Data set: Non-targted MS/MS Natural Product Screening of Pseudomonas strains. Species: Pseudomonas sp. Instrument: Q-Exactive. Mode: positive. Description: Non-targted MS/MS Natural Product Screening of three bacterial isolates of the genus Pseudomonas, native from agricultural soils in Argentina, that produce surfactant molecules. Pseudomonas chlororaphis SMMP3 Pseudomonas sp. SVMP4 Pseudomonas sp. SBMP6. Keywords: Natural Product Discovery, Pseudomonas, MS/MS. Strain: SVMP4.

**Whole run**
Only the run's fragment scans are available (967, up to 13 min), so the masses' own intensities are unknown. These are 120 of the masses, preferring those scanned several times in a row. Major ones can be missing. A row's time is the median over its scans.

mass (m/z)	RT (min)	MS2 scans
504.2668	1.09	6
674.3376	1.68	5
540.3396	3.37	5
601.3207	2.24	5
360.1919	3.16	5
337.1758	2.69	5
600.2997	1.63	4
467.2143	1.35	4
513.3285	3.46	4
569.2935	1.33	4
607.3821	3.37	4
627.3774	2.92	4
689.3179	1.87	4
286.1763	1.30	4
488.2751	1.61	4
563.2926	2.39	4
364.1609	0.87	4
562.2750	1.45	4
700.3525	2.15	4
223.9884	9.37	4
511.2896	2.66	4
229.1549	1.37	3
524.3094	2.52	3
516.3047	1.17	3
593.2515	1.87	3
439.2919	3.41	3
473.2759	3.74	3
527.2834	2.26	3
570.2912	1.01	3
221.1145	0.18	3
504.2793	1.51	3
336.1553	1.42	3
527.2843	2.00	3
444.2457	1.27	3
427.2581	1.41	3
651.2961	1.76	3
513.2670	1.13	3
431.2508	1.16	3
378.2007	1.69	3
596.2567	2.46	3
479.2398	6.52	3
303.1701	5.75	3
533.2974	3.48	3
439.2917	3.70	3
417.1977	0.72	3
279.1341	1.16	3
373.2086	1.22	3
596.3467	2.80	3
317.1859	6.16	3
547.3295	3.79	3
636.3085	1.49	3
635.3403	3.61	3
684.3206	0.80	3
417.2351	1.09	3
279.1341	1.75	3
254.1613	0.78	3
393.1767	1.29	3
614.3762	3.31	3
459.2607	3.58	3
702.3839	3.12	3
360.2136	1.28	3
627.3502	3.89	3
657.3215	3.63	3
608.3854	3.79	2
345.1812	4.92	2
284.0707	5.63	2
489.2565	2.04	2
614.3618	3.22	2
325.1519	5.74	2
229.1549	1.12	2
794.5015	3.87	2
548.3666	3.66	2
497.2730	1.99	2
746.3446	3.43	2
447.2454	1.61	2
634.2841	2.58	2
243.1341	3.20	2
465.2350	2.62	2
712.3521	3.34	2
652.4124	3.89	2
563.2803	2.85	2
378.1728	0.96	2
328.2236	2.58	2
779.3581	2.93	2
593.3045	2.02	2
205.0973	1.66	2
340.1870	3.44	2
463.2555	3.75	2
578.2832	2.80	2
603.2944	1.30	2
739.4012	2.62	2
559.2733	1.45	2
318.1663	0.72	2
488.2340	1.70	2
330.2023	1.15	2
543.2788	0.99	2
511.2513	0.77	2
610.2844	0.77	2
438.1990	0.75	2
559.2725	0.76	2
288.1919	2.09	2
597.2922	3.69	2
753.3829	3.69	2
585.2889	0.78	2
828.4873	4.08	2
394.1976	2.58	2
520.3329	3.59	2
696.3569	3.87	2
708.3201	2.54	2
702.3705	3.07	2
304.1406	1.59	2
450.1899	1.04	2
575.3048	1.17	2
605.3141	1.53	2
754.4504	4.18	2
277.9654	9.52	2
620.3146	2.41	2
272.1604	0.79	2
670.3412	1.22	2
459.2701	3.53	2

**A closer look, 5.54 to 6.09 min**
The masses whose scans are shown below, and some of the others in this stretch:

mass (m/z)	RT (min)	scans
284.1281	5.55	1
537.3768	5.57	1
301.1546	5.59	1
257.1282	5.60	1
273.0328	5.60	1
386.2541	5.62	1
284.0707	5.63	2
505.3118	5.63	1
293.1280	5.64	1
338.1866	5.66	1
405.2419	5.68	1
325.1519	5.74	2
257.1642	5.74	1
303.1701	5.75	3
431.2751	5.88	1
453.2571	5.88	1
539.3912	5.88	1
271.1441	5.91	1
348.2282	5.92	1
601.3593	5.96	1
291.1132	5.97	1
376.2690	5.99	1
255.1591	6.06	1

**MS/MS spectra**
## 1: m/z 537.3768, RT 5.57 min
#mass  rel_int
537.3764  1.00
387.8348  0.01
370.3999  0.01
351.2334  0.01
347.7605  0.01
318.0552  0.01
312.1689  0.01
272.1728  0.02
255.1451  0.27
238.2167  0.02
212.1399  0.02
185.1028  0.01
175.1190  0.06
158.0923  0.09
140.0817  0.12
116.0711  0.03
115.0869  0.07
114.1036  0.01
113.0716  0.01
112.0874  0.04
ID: Fragments with one fitting formula: 158.0923 C6H12N3O2+, 140.0817 C6H10N3O+, 116.0711 C5H10NO2+, 115.0869 C5H11N2O+, 112.0874 C5H10N3+.

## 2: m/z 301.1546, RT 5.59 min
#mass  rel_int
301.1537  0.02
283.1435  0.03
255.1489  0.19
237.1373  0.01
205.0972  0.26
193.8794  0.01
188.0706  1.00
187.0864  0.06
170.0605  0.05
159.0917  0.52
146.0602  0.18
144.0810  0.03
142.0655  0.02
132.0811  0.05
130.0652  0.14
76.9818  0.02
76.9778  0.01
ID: Fragment formulas: 205.0972 C11H13N2O2+, 188.0706 C11H10NO2+, 159.0917 C10H11N2+. C17H21N2O3+; most likely C17H20N2O3 as [M+H]+. No structure assigned.

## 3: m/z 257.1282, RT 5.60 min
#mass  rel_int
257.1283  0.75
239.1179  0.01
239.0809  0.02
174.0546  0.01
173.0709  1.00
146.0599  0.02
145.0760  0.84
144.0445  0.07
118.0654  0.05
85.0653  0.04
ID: The ion is C15H17N2O2+.

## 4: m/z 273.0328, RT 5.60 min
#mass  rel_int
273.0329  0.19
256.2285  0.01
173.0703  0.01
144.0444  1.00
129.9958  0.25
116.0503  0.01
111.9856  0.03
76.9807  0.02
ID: The ion is C13H9N2O3S+. Likely class: Indoles and derivatives.

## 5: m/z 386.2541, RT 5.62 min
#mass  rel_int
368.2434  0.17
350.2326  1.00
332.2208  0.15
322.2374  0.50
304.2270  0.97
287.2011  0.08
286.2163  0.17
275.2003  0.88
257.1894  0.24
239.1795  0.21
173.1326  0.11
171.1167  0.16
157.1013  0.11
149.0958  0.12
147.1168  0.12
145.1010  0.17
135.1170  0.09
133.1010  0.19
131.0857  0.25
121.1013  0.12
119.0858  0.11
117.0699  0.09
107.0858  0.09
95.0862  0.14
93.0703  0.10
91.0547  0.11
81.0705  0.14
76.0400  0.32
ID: C20H36NO6+; most likely C20H35NO6 as [M+H]+. No structure assigned.

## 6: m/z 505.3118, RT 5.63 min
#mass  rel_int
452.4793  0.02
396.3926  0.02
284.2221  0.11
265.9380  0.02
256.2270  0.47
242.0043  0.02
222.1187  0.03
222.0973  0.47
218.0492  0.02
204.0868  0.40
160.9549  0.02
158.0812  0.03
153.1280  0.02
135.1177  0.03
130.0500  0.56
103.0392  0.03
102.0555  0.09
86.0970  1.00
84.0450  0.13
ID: Fragments with one fitting formula: 130.0500 C5H8NO3+, 102.0555 C4H8NO2+, 86.0970 C5H12N+.

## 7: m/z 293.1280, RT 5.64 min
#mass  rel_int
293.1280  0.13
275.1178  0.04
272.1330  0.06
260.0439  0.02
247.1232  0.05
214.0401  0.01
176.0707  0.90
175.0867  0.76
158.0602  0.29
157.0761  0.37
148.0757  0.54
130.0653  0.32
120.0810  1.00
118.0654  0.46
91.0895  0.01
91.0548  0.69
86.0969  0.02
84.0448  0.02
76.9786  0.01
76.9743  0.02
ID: C18H17N2O2+; most likely C18H16N2O2 as [M+H]+. No structure assigned.

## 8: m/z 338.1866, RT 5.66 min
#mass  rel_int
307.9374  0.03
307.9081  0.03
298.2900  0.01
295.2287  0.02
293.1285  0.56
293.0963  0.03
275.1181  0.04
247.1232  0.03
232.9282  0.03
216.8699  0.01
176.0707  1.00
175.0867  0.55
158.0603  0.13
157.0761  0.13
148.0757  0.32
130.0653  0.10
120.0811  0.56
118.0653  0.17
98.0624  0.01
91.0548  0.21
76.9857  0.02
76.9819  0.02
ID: Assigned ions: 293.1285 C18H17N2O2+, 176.0707 C10H10NO2+, 120.0811 C8H10N+. The ion is C20H24N3O2+.

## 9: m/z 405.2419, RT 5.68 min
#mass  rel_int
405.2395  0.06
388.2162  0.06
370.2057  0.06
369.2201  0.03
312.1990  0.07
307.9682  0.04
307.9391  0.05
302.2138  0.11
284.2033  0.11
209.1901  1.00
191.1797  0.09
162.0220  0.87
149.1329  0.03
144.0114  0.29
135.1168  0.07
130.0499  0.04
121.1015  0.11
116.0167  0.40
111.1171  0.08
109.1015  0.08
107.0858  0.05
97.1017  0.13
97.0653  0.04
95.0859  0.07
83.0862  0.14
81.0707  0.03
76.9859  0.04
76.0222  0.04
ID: Assigned product ions: 209.1901 C14H25O+, 162.0220 C5H8NO3S+. Ion formula probably C19H37N2O5S+. Likely class: Carboxylic acids and derivatives.
Structure candidates for C19H36N2O5S [M+H]+, most likely first:
  CCCCCCCCCCCC(O)CC(=O)NC(CS)C(=O)NCC(=O)O (in silico): 0.16
  not listed: 0.84

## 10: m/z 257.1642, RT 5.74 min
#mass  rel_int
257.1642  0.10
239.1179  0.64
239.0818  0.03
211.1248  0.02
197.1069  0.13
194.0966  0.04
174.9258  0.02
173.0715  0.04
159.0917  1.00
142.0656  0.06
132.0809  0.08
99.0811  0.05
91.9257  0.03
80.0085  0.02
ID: Fragments with one fitting formula: 159.0917 C10H11N2+, 142.0656 C10H8N+, 132.0809 C9H10N+.

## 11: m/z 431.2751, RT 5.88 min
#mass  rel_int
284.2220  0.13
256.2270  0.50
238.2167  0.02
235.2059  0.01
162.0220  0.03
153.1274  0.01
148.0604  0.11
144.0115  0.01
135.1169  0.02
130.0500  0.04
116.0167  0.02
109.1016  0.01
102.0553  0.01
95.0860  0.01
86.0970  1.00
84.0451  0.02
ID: C21H39N2O7+; most likely C21H38N2O7 as [M+H]+. No structure assigned.

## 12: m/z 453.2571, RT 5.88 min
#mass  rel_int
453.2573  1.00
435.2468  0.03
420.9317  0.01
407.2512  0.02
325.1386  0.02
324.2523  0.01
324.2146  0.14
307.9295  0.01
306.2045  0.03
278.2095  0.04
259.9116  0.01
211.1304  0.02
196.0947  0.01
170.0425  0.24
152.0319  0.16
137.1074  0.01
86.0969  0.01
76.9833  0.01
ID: Elutes with scan 11, and the two masses fit one molecule, C21H38N2O7, as [M+H]+ there and [M+Na]+ here. So this ion is probably C21H38N2NaO7+.
Structure candidates for C21H38N2O7 [M+Na]+, most likely first:
  CCCCCCCC(O)CC(=O)NC(CC(C)C)C(=O)NC(CCC(=O)O)C(=O)O (in silico): 0.10
  CCCCCCCC(O)CC(=O)NC(C(=O)NC(CCC(=O)O)C(=O)O)C(C)CC (in silico): 0.05
  not listed: 0.85

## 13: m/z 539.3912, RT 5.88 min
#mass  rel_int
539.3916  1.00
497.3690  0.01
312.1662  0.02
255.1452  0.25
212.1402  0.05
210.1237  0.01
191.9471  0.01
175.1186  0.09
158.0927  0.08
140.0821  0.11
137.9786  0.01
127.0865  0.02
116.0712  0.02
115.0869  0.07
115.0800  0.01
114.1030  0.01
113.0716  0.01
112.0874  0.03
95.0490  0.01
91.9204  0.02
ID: Fragments with one fitting formula: 158.0927 C6H12N3O2+, 140.0821 C6H10N3O+, 127.0865 C6H11N2O+, 115.0869 C5H11N2O+, 112.0874 C5H10N3+.

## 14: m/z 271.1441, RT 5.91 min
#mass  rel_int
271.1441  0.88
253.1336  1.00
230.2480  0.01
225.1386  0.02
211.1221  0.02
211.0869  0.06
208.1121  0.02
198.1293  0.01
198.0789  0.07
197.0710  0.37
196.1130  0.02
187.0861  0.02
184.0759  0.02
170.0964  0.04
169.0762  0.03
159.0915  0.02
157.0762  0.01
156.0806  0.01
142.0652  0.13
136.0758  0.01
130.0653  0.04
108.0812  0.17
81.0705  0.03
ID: The ion is C16H19N2O2+.

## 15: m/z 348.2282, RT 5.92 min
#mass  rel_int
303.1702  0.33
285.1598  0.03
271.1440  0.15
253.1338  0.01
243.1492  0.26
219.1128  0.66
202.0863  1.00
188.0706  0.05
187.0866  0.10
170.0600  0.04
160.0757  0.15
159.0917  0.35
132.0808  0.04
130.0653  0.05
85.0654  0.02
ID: Assigned product ions: 219.1128 C12H15N2O2+, 202.0863 C12H12NO2+. C19H30N3O3+ fits the precursor's mass; [M+H]+ of C19H29N3O3. Structure not assigned.

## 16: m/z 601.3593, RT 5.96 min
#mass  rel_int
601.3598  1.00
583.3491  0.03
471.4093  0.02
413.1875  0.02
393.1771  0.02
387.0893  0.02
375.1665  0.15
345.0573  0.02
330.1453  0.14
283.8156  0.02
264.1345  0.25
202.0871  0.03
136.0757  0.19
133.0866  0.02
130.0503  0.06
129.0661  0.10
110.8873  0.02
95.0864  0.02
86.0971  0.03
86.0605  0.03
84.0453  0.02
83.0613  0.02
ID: Ion formula probably C32H49N4O7+.

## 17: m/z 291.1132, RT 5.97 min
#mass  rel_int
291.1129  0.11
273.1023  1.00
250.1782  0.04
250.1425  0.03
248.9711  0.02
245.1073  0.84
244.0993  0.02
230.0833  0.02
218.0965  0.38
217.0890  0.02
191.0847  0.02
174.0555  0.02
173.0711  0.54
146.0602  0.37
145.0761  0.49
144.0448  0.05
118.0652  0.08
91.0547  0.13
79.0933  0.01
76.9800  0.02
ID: The ion is C18H15N2O2+.

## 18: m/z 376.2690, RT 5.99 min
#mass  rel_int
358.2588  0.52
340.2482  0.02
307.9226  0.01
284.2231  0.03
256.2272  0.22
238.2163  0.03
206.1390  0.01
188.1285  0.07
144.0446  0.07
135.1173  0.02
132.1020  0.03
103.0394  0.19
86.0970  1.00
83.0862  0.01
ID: Ion formula probably C19H38NO6+.

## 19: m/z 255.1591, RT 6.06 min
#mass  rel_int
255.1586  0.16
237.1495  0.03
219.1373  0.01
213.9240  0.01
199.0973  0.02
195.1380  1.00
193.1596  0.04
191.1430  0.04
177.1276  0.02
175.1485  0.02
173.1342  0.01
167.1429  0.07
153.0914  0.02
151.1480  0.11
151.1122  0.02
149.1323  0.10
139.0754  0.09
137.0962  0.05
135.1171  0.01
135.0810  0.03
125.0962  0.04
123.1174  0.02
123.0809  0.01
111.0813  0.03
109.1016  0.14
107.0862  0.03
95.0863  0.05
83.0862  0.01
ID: The ion is C14H23O4+.

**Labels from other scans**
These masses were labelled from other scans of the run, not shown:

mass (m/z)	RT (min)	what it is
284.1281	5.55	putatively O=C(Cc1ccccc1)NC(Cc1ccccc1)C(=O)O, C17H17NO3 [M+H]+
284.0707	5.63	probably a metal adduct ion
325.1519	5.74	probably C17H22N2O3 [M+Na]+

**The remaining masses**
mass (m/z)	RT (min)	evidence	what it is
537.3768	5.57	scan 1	unassigned
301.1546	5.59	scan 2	probably C17H20N2O3 [M+H]+
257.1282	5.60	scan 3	C15H17N2O2+
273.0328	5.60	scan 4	C13H9N2O3S+
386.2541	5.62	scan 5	probably C20H35NO6 [M+H]+
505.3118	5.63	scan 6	unassigned
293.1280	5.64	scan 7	probably C18H16N2O2 [M+H]+
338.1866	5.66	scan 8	C20H24N3O2+
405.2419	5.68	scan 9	tentatively C19H37N2O5S+
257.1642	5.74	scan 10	unassigned
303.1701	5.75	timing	probably [M+H]+ of the molecule that gives 325.1519 (C17H22N2O3)
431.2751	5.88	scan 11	probably C21H38N2O7 [M+H]+
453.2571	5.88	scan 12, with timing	probably [M+Na]+ of the molecule that gives 431.2751 (C21H38N2O7)
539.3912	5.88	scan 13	unassigned
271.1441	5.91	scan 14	C16H19N2O2+
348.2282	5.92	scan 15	probably C19H29N3O3 [M+H]+
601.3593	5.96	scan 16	tentatively C32H49N4O7+
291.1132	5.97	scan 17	C18H15N2O2+
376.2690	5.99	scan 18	tentatively C19H38NO6+
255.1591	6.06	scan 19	C14H23O4+

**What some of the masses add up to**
- At 5.74 min, 2 masses probably come from one molecule, C17H22N2O3: 325.1519 [M+Na]+ and 303.1701 [M+H]+.
- At 5.88 min, 2 masses probably come from one molecule, C21H38N2O7: 431.2751 [M+H]+ and 453.2571 [M+Na]+.